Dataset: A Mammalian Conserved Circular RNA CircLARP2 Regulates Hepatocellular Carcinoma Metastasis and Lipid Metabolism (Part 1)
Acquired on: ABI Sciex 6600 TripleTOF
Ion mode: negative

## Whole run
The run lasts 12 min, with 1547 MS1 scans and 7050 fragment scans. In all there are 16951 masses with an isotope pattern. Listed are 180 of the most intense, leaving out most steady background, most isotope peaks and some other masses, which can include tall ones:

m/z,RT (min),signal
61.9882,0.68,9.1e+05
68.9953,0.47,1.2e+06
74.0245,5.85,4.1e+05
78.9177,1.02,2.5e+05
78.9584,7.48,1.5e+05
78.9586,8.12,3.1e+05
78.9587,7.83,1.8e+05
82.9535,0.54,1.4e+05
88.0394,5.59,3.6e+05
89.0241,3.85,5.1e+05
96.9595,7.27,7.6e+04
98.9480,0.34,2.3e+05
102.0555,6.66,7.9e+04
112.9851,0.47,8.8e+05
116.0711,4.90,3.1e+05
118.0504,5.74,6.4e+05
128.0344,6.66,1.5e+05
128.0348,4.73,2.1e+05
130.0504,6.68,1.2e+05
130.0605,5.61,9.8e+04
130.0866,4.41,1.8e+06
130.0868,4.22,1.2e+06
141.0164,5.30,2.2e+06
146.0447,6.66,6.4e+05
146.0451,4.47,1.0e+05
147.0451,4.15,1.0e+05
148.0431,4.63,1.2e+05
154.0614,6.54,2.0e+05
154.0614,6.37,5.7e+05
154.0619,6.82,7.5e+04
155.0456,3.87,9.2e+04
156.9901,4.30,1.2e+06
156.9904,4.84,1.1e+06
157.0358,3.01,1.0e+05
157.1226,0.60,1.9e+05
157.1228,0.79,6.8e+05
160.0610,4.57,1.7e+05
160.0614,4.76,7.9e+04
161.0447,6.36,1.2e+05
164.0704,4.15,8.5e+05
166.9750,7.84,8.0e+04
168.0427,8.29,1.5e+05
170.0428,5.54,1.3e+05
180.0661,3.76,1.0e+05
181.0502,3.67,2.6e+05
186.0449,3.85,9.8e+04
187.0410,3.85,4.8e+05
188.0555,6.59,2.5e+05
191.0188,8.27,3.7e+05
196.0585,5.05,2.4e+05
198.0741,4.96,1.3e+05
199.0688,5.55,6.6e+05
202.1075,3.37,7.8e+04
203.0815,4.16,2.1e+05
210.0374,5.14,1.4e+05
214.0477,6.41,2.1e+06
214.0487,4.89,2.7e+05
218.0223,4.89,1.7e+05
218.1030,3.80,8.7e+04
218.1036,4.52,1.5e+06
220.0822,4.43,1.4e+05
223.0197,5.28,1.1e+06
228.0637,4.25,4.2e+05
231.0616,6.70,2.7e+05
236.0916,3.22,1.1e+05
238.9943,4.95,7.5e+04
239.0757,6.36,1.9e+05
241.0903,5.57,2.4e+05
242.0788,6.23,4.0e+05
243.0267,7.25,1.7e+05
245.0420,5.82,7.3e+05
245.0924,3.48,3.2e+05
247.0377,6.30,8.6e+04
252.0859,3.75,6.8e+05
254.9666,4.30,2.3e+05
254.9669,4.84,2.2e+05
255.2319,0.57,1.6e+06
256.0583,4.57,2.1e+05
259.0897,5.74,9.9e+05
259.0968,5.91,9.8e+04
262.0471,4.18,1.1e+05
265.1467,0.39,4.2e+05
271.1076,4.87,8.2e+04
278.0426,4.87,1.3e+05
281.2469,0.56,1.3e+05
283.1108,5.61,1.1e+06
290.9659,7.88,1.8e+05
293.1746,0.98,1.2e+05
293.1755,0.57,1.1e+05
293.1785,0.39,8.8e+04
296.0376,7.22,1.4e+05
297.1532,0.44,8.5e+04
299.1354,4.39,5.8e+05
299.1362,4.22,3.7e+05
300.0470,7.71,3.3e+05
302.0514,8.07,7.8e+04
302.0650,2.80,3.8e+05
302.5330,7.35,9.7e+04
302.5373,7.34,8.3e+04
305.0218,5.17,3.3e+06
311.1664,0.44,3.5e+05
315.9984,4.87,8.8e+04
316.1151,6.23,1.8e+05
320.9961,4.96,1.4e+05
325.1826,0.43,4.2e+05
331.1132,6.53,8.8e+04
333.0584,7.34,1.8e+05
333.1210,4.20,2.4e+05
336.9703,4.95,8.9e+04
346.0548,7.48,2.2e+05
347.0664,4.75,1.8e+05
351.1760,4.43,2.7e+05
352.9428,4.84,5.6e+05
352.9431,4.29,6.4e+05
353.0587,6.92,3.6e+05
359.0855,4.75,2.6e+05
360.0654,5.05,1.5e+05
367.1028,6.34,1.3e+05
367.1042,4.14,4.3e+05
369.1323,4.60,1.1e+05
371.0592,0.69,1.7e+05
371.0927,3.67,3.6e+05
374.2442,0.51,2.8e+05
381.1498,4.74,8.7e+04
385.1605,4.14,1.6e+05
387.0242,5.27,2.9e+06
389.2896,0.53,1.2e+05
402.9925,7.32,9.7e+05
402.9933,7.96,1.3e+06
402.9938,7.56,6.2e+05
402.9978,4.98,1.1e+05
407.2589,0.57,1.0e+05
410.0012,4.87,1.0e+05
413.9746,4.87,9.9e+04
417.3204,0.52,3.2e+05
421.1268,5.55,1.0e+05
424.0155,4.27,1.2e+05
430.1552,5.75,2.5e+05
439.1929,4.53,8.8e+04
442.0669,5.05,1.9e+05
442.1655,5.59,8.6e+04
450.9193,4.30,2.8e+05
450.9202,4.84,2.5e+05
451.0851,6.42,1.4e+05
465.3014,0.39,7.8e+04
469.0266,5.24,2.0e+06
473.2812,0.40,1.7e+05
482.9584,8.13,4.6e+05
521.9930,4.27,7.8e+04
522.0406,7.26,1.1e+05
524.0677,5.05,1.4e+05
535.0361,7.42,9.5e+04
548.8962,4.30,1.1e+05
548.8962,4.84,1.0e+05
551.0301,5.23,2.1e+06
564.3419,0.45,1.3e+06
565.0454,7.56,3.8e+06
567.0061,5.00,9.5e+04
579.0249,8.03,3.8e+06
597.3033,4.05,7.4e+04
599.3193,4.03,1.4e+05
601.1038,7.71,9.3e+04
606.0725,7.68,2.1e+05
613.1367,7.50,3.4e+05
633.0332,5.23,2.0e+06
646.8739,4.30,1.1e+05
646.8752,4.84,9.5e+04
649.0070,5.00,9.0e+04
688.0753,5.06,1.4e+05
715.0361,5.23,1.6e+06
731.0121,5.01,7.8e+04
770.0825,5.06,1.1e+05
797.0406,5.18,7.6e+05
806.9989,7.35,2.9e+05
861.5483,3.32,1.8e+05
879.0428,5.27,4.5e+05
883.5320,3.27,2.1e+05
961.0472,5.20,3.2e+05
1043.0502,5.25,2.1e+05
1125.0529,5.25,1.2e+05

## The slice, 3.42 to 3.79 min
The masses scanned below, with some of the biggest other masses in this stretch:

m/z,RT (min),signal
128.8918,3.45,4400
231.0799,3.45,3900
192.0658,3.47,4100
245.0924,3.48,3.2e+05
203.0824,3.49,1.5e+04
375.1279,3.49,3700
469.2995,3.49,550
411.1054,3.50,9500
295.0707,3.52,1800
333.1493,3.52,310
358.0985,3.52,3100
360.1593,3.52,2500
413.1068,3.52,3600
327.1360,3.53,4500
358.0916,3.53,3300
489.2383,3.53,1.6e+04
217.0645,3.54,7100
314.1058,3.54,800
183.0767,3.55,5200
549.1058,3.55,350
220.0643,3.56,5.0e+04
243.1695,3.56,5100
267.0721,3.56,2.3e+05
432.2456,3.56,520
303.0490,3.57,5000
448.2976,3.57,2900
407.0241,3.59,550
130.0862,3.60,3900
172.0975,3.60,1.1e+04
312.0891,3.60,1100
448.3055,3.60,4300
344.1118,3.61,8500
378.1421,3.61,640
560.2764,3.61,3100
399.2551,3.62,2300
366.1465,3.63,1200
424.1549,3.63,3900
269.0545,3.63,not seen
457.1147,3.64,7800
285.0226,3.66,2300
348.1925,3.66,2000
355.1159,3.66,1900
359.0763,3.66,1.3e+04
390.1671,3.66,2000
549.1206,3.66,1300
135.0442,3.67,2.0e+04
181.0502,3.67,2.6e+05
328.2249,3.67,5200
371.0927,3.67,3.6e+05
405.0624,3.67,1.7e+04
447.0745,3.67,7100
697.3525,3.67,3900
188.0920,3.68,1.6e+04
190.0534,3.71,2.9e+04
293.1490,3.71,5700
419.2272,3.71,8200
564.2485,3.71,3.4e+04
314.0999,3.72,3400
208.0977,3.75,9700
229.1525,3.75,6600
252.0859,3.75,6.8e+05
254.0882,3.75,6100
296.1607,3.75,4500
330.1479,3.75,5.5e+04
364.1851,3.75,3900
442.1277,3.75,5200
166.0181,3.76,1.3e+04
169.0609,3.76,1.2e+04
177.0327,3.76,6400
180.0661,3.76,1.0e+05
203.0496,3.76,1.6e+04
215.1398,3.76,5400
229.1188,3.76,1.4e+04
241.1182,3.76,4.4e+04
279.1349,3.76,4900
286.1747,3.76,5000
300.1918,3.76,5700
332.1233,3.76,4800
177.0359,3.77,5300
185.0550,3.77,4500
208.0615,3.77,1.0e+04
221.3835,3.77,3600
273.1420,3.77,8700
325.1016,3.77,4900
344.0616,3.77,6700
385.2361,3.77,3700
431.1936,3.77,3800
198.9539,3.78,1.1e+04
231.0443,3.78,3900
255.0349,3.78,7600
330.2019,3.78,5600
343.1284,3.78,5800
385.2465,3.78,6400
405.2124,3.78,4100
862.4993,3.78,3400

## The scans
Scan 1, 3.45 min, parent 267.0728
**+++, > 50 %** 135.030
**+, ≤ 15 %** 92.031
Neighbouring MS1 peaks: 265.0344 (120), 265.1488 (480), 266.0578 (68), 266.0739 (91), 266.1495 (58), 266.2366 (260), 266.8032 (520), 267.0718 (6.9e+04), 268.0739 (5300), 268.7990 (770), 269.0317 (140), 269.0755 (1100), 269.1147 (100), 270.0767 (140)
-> [M-H]- of C10H12N4O5; a weak lead is Inosine, O=c1nc[nH]c2c1ncn2C1OC(CO)C(O)C1O or something close to it.
Possible structures for C10H12N4O5 [M-H]- (probability): Inosine, O=c1nc[nH]c2c1ncn2C1OC(CO)C(O)C1O 36% | Allopurinol riboside, OCC1OC(n2ncc3c(O)ncnc32)C(O)C1O 9% | other 55%

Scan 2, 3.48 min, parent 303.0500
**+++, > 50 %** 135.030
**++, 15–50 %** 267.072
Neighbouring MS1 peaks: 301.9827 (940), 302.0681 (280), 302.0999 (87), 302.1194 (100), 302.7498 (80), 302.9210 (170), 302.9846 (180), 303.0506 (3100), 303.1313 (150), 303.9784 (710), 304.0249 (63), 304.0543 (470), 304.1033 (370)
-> Comes out with scan 1, and together they fit one molecule, C10H12N4O5, as [M-H]- there and [M+Cl]- here. Likely Inosine, O=c1nc[nH]c2c1ncn2C1OC(CO)C(O)C1O (C10H12N4O5, [M+Cl]-).
Possible structures for C10H12N4O5 [M+Cl]- (probability): Inosine, O=c1nc[nH]c2c1ncn2C1OC(CO)C(O)C1O 78% | other 22%
Peaks: 267.072 = C10H11N4O5-

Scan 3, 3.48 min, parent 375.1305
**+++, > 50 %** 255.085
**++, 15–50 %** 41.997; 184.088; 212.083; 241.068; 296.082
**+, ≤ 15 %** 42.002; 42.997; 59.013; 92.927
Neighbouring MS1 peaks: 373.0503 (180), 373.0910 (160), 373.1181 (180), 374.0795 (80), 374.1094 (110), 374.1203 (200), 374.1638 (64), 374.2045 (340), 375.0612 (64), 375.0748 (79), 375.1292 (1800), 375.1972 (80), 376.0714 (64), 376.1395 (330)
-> [M-H]- of C17H20N4O6; probably Riboflavin, Cc1cc2nc3c(=O)[nH]c(=O)nc-3n(CC(O)C(O)C(O)CO)c2cc1C or a near isomer.
Possible structures for C17H20N4O6 [M-H]- (probability): Riboflavin, Cc1cc2nc3c(=O)[nH]c(=O)nc-3n(CC(O)C(O)C(O)CO)c2cc1C 46% | Cc1ccc2nc3c(=O)[nH]c(=O)nc-3n(CC(O)C(O)C(O)CO)c2c1C 6% | Cc1cc2nc3[nH]c(=O)n(CC(O)C(O)C(O)CO)c(=O)c3nc2cc1C 4% | Cc1ccc2c(nc3c(=O)[nH]c(=O)nc-3n2CC(O)C(O)C(O)CO)c1C 3% | other 41%
Peaks: 59.013 = C2H3O2- | 184.088 = C11H10N3- | 212.083 = C12H10N3O-

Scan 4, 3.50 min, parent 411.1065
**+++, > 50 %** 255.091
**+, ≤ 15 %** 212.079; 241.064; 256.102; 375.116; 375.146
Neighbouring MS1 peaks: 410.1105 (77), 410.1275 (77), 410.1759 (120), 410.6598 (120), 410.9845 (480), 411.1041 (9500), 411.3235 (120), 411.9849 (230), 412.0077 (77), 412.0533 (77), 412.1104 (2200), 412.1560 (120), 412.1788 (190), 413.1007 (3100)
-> Elutes with scan 3, and together they fit one molecule, C17H20N4O6, as [M-H]- there and [M+Cl]- here. Likely Riboflavin, Cc1cc2nc3c(=O)[nH]c(=O)nc-3n(CC(O)C(O)C(O)CO)c2cc1C (C17H20N4O6, [M+Cl]-).
Possible structures for C17H20N4O6 [M+Cl]- (probability): Riboflavin, Cc1cc2nc3c(=O)[nH]c(=O)nc-3n(CC(O)C(O)C(O)CO)c2cc1C 71% | Cc1cc2nc(-c3nnco3)c(=O)n(CC(O)C(O)C(O)CO)c2cc1C 7% | Cc1cc(CC(O)C(O)C(O)CO)c2nc3[nH]c(=O)[nH]c(=O)c3nc2c1C 5% | Cc1cc2nc3[nH]c(=O)n(CC(O)C(O)C(O)CO)c(=O)c3nc2cc1C 5% | Cc1cccc2c1nc1c(=O)n(C)c(=O)nc-1n2CC(O)C(O)C(O)CO 4% | other 8%
Peaks: 255.091 = C12H16ClN2O2-

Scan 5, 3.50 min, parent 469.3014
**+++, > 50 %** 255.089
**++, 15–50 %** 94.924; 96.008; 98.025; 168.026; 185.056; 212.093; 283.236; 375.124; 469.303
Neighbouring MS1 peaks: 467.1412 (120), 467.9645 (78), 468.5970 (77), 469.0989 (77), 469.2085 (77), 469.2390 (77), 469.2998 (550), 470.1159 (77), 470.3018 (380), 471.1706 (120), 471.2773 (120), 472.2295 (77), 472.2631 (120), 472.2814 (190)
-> Low-mass fragments fit 98.025 C4H4NO2-.

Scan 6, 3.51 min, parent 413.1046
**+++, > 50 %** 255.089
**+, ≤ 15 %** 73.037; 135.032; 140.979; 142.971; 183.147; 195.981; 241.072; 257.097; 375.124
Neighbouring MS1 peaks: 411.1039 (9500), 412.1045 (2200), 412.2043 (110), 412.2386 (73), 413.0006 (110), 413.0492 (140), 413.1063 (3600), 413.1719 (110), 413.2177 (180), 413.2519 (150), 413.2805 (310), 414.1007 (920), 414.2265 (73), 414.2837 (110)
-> [M+Cl]- of C17H20N4O6; best candidate, uncertain: Riboflavin, Cc1cc2nc3c(=O)[nH]c(=O)nc-3n(CC(O)C(O)C(O)CO)c2cc1C. The selected precursor is its M+2 isotope peak.

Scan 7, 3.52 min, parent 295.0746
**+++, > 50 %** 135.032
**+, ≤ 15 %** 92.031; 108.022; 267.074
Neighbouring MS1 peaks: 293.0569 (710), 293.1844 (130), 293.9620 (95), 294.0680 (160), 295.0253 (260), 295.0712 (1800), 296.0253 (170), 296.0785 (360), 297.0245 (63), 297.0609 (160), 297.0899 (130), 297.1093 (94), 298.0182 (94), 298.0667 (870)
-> Tentative formulas, best first: C13H15N2O4S-, score 0.57. Top candidate: [M-H]- of C13H16N2O4S.

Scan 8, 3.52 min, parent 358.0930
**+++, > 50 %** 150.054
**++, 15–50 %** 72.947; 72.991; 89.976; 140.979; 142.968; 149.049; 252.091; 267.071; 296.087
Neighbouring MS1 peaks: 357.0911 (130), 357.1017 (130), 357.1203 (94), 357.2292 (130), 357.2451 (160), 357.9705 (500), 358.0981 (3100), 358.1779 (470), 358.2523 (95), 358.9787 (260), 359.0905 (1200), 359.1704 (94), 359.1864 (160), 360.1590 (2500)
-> Tentative composition C18H16NO7-. This scan alone may not settle the call. Much of the strong signal is not assigned to this ion.

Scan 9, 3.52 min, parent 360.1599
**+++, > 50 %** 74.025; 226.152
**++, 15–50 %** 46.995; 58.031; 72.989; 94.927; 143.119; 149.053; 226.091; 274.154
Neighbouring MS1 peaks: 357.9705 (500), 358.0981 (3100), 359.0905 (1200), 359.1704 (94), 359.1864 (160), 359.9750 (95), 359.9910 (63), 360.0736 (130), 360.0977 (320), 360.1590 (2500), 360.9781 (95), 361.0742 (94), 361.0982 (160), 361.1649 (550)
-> Tentative formulas, best first: C15H26N3O5S-, score 0.17. Low-mass fragments fit 74.025 C2H4NO2-, 58.031 C2H4NO-. Possible markers: 74.025 (glycinate).

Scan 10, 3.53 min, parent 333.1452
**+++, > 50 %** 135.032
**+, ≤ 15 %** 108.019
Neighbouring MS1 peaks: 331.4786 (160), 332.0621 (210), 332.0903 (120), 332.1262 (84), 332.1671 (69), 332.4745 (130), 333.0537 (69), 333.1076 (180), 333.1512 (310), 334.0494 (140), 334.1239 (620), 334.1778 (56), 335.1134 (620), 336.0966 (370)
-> Tentative formulas, best first: C17H21N2O5-, score 0.57. Top candidate: [M-H]- of C17H22N2O5.

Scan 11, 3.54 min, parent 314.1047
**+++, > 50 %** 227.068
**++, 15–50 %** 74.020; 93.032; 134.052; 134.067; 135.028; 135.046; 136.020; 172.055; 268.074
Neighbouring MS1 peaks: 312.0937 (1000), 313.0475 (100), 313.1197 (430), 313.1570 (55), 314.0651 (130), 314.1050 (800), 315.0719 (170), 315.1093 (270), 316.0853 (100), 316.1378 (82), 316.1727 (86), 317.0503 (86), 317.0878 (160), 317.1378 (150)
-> Tentative composition C17H16NO5-. This scan alone may not settle the call. Much of the strong signal is not assigned to this ion.

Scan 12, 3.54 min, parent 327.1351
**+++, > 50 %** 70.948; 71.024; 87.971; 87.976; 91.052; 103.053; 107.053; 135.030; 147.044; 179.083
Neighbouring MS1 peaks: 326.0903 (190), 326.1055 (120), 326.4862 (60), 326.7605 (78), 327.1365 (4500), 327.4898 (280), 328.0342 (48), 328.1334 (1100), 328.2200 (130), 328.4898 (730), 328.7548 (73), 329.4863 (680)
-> Tentative composition C18H19N2O4-. Much of the strong signal is not assigned to this ion.

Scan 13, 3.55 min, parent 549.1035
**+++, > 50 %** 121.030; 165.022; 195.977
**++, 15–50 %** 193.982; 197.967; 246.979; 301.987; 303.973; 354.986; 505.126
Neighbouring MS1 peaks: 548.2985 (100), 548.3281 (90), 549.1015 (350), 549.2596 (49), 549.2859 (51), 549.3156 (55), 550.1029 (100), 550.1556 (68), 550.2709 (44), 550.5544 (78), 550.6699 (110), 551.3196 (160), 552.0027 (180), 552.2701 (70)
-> Likely inorganic or metal-containing ion. The spectrum may be mixed.

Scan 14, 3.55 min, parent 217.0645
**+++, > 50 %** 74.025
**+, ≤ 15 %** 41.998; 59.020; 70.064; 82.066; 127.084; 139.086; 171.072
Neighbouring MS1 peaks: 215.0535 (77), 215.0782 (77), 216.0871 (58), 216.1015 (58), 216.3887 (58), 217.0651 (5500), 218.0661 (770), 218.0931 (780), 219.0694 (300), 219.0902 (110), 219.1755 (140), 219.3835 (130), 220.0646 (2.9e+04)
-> Ion C8H13N2O3S-, likely [M-H]- of C8H14N2O3S; structure open. Likely class: Carboxylic acids and derivatives.
Possible structures for C8H14N2O3S [M-H]- (probability): CC1(C)SCNC1C(=O)NCC(=O)O (in silico) 15% | other 85%
Peaks: 41.998 = CNO- | 74.025 = C2H4NO2- | 82.066 = C5H8N- | 139.086 = C7H11N2O-

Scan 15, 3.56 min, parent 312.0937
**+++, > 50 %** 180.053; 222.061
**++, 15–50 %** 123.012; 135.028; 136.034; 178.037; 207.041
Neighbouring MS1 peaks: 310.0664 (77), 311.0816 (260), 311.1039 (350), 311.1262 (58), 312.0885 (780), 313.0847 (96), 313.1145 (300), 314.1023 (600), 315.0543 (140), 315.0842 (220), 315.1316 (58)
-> Ion C11H14N5O6-, likely [M-H]- of C11H15N5O6; structure open.
Possible structures for C11H15N5O6 [M-H]- (probability): COc1nc2c(=O)[nH]c(N)nc2n1C1OC(CO)C(O)C1O 13% | Cn1c(=O)n(C2OC(CO)C(O)C2O)c2nc(N)[nH]c(=O)c21 8% | other 79%
Peaks: 178.037 = C6H4N5O2- | 180.053 = C6H6N5O2- | 207.041 = C9H7N2O4-

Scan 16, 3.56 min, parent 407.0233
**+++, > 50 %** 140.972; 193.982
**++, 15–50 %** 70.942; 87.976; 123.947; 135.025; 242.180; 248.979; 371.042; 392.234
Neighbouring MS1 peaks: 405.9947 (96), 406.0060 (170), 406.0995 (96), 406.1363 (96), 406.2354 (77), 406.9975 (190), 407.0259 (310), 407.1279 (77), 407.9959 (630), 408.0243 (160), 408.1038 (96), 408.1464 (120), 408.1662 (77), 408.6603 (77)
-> Likely inorganic or metal-containing ion. The spectrum may be mixed.

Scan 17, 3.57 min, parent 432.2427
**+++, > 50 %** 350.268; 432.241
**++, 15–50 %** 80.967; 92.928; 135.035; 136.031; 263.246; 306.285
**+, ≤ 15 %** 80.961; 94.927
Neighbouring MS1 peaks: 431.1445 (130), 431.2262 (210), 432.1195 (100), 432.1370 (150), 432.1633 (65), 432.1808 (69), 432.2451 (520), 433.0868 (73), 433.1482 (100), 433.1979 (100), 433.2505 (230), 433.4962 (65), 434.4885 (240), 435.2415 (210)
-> Tentative composition C21H38NO6S-. This scan alone may not settle the call. The spectrum may be mixed.

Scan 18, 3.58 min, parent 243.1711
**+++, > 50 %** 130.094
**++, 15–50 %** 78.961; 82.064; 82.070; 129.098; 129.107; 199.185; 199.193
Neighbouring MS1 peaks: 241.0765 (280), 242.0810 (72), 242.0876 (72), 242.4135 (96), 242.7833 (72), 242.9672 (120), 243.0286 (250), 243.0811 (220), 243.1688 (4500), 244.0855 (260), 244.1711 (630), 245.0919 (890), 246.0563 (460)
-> Tentative composition C12H23N2O3-. This scan alone may not settle the call. Much of the strong signal is not assigned to this ion.

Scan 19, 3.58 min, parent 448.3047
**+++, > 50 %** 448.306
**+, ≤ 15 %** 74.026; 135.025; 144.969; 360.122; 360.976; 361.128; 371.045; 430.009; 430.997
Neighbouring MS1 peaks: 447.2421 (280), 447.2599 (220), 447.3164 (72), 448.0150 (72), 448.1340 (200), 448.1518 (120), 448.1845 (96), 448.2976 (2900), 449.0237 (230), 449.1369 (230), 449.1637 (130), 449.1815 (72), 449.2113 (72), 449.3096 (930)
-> Tentative composition C26H42NO5-. This scan alone may not settle the call.

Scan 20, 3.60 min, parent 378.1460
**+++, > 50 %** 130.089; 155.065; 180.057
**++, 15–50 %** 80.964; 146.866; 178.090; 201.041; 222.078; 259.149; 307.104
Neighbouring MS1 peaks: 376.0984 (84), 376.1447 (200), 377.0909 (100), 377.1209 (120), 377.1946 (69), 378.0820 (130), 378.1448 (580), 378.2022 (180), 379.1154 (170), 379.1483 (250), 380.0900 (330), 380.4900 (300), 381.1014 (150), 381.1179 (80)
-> Tentative composition C18H24N3O4S-. Another ion of the same compound would help confirm this.
Peaks: 80.964 = HO3S- | 155.065 = C7H11N2S- | 178.090 = C7H16NO2S- | 180.057 = C11H6N3- | 222.078 = C11H12NO4-

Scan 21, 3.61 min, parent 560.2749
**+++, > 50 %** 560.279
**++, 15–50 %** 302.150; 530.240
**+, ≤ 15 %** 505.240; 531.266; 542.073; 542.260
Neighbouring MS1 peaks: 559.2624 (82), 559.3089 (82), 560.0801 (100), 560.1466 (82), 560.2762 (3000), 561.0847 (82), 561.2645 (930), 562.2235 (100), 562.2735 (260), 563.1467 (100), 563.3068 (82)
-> Tentatively the lipid LPS 18:0 (C24H48NO9P, [M+Cl]-). Another ion of the same compound would help confirm this.

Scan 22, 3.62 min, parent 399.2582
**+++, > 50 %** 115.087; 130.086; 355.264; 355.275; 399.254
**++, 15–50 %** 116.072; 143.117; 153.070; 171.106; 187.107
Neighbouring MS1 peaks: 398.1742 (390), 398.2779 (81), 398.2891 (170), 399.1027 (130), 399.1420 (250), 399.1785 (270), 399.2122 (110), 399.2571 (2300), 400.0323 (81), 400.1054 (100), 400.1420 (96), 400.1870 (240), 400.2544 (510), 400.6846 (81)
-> Low-mass fragments fit 116.072 C5H10NO2-, 115.087 C5H11N2O-.

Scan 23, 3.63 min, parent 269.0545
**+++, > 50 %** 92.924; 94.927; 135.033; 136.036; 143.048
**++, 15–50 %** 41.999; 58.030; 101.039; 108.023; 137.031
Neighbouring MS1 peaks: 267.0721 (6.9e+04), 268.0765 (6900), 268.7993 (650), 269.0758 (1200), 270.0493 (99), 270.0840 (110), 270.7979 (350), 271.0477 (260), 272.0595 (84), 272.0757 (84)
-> The ion is C8H14ClN2O6-. This scan alone may not settle the call. Much of the strong signal is not assigned to this ion.

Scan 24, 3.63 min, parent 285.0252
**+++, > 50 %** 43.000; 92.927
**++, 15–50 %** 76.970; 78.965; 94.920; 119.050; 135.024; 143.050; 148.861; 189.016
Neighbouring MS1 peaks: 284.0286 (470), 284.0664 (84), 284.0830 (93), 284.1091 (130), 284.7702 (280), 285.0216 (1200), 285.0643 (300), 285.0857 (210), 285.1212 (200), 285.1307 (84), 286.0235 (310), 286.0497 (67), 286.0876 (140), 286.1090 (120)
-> Likely inorganic or metal-containing ion. This scan alone may not settle the call.

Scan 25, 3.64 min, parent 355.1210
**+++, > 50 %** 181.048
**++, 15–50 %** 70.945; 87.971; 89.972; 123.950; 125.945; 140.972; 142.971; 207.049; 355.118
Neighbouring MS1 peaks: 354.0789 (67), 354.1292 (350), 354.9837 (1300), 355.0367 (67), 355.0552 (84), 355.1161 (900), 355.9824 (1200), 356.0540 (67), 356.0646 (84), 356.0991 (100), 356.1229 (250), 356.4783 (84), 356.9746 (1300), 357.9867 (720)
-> Tentative composition C20H19O6-. This scan alone may not settle the call. Much of the strong signal is not assigned to this ion.

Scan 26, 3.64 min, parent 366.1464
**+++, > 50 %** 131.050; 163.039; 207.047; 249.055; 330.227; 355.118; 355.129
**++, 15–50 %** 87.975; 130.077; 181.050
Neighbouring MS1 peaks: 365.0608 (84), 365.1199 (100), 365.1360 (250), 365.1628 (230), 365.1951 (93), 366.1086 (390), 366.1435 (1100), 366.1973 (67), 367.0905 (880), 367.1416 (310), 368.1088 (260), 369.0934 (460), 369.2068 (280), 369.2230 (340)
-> Tentative composition C20H20N3O4-. This scan alone may not settle the call.
Peaks: 131.050 = C9H7O- | 181.050 = C9H9O4- | 249.055 = C16H9O3-

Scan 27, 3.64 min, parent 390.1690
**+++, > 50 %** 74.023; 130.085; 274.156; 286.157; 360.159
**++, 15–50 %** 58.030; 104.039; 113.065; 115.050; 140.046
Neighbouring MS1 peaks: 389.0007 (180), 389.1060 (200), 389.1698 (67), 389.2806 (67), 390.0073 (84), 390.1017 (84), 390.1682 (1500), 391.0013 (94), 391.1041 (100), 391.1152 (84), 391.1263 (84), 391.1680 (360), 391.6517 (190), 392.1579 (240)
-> Tentative composition C16H28N3O6S-. Another ion of the same compound would help confirm this.
Peaks: 58.030 = C2H4NO- | 115.050 = C4H7N2O2- | 140.046 = C5H6N3O2- | 274.156 = C15H20N3O2- | 360.159 = C15H26N3O5S-

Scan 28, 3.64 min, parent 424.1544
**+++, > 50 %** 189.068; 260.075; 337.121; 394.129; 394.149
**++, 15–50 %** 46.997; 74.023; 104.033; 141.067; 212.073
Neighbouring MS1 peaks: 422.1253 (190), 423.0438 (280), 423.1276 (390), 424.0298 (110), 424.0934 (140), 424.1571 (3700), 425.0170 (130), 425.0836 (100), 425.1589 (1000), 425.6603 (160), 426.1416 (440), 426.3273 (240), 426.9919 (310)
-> Ion C19H26N3O6S-, likely [M-H]- of C19H27N3O6S; structure open. This scan alone may not settle the call.
Possible structures for C19H27N3O6S [M-H]- (probability): CSCCC(NC(C)=O)C(=O)NC(Cc1ccccc1)C(=O)NC(CO)C(=O)O (in silico) 20% | other 80%
Peaks: 46.997 = CH3S- | 141.067 = C6H9N2O2- | 189.068 = C10H9N2O2- | 260.075 = C14H14NO2S-

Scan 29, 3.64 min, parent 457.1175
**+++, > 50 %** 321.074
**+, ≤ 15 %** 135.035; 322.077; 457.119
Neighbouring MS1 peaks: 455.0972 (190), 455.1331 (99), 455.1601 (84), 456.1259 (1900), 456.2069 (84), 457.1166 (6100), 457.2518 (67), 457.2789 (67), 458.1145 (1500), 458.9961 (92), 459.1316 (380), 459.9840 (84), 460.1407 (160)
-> Tentative formulas, best first: C21H21N4O6S-, score 0.15.

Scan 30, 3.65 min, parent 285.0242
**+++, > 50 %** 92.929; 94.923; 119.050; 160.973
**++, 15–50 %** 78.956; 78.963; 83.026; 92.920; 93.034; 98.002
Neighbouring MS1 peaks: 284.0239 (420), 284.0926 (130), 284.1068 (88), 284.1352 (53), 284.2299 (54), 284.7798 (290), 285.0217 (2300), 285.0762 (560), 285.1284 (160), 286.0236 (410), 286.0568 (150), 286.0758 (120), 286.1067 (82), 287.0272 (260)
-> Likely inorganic or metal-containing ion. This scan alone may not settle the call.

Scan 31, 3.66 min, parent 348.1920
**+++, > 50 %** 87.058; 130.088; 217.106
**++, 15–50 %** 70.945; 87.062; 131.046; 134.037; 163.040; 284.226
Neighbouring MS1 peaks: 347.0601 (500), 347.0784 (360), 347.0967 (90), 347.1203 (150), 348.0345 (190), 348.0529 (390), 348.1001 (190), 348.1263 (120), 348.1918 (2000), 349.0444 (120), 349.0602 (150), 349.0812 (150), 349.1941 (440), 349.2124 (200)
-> Ion C18H26N3O4-, likely [M-H]- of C18H27N3O4; structure open. This scan alone may not settle the call.
Possible structures for C18H27N3O4 [M-H]- (probability): Ala-Phe-Leu, CC(C)CC(NC(=O)C(Cc1ccccc1)NC(=O)C(C)N)C(=O)O 16% | Ala-Phe-Ile, CCC(C)C(NC(=O)C(Cc1ccccc1)NC(=O)C(C)N)C(=O)O 4% | other 80%
Peaks: 130.088 = C6H12NO2- | 131.046 = C4H7N2O3- | 163.040 = C9H7O3-

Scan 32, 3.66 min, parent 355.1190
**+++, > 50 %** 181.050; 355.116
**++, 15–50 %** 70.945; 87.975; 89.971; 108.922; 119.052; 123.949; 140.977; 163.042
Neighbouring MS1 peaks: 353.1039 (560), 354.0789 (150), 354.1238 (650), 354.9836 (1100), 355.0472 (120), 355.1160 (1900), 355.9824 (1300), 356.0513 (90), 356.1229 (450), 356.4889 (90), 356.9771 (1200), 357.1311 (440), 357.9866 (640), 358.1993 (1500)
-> Tentative composition C20H19O6-. This scan alone may not settle the call. Much of the strong signal is not assigned to this ion.

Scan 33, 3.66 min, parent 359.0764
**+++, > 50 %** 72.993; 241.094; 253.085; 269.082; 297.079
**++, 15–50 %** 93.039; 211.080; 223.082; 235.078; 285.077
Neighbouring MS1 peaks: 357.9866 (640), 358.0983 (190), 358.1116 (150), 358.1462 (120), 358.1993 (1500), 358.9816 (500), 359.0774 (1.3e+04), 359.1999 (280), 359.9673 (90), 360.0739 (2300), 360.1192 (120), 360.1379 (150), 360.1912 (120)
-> Tentative composition C18H15O8-.
Peaks: 72.993 = C2HO3- | 235.078 = C16H11O2- | 253.085 = C16H13O3- | 269.082 = C16H13O4- | 285.077 = C16H13O5- | 297.079 = C17H13O5-

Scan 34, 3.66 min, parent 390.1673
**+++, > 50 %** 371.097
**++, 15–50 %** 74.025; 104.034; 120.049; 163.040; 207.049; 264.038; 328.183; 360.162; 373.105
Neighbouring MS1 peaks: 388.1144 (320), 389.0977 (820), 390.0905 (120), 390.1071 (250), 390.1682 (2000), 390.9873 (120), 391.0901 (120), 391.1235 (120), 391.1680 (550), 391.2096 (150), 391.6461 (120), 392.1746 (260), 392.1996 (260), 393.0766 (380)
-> Low-mass fragments fit 104.034 C3H6NO3-, 74.025 C2H4NO2-. Possible markers: 74.025 (glycinate).

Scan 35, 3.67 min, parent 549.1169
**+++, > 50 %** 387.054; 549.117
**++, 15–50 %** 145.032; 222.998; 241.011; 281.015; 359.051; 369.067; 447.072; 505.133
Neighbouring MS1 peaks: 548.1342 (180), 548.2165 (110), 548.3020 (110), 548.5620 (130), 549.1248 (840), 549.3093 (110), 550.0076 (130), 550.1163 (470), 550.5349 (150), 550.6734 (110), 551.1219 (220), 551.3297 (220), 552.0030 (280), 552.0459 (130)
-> Tentative formulas, best first: C24H25N2O11S-, score 0.10.

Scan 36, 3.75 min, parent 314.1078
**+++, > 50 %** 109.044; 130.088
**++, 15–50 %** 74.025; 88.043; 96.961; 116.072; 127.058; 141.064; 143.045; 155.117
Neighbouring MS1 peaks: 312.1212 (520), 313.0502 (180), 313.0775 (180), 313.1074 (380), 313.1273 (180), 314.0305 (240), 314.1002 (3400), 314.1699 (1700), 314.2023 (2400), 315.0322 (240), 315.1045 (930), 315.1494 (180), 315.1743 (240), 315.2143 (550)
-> Low-mass fragments fit 143.045 C5H7N2O3-, 116.072 C5H10NO2-, 74.025 C2H4NO2-. Possible markers: 74.025 (glycinate).

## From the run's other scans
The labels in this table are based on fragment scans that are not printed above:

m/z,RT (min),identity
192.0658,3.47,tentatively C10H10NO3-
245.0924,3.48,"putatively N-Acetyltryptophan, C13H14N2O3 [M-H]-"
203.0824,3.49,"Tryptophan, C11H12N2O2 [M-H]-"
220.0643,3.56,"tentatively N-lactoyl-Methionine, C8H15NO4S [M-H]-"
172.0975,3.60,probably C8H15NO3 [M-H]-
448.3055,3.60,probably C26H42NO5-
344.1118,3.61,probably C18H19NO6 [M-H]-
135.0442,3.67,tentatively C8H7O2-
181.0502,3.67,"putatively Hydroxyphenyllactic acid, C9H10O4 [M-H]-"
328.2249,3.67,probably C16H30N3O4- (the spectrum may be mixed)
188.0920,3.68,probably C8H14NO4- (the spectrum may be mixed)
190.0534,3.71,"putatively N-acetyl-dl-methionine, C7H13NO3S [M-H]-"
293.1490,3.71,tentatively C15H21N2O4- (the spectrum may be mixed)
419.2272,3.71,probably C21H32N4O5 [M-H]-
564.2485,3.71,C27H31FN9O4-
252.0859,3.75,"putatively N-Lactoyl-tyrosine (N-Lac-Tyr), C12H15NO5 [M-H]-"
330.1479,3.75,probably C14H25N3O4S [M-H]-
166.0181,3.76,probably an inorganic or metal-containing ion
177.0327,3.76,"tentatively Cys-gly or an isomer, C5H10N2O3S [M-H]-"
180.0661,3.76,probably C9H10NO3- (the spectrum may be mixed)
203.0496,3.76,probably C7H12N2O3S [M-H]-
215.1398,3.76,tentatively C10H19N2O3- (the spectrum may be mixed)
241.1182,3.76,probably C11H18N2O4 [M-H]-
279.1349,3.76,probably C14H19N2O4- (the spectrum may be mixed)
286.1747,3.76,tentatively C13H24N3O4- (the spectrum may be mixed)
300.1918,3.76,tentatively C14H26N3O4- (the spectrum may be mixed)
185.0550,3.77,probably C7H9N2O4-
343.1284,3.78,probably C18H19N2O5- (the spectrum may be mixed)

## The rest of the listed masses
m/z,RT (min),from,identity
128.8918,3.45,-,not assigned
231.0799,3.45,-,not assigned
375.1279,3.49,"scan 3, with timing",probably [M-H]- of the molecule that gives 411.1054 (likely Riboflavin)
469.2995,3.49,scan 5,not assigned
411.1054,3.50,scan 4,"likely Riboflavin, C17H20N4O6 [M+Cl]-"
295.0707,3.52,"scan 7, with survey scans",probably an isotope peak of 293.0710
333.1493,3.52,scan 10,not assigned
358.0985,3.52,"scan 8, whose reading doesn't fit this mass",not assigned
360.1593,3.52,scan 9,not assigned
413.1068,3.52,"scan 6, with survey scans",probably an isotope peak of 411.1054
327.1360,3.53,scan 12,tentatively C18H19N2O4- (the spectrum may be mixed)
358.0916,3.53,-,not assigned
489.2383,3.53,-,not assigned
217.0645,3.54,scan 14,probably C8H14N2O3S [M-H]-
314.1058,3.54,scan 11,tentatively C17H16NO5- (the spectrum may be mixed)
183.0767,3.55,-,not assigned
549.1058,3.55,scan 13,probably an inorganic or metal-containing ion
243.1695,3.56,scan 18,tentatively C12H23N2O3- (the spectrum may be mixed)
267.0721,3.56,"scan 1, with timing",probably [M-H]- of the molecule that gives 303.0490 (likely Inosine)
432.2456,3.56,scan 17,tentatively C21H38NO6S- (the spectrum may be mixed)
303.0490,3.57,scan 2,"likely Inosine, C10H12N4O5 [M+Cl]-"
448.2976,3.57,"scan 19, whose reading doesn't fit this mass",not assigned
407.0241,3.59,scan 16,probably an inorganic or metal-containing ion
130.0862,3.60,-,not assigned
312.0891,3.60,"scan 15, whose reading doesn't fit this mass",not assigned
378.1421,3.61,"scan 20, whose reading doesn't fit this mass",not assigned
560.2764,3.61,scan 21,"tentatively LPS 18:0, C24H48NO9P [M+Cl]-"
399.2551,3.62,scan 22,not assigned
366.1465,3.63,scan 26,tentatively C20H20N3O4-
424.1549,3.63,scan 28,probably C19H27N3O6S [M-H]-
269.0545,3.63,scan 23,"probably C8H14ClN2O6- (the spectrum may be mixed) (not in the survey scan, so doubtful)"
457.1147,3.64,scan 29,not assigned
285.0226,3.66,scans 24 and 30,probably an inorganic or metal-containing ion
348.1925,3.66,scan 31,probably C18H27N3O4 [M-H]-
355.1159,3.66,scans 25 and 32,tentatively C20H19O6- (the spectrum may be mixed)
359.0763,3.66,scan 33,tentatively C18H15O8-
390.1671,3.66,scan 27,tentatively C16H28N3O6S-
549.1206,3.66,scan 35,not assigned
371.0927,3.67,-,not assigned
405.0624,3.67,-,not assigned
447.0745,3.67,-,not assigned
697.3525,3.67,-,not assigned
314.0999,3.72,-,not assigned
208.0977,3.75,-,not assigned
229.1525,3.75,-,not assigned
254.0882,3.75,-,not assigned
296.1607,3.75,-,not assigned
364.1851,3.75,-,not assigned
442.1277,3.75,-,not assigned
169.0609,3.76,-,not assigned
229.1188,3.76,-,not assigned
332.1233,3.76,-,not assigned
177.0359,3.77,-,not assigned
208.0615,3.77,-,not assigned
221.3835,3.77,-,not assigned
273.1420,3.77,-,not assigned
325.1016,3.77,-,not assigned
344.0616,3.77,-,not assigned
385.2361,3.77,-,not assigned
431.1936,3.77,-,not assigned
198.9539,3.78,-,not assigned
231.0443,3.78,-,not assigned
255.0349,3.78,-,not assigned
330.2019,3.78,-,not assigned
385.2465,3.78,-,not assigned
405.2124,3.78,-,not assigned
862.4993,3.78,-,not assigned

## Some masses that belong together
- At 3.50 min, 2 masses probably come from one molecule, likely Riboflavin (C17H20N4O6): 411.1054 [M+Cl]- and 375.1279 [M-H]-.
- At 3.57 min, 2 masses probably come from one molecule, likely Inosine (C10H12N4O5): 303.0490 [M+Cl]- and 267.0721 [M-H]-.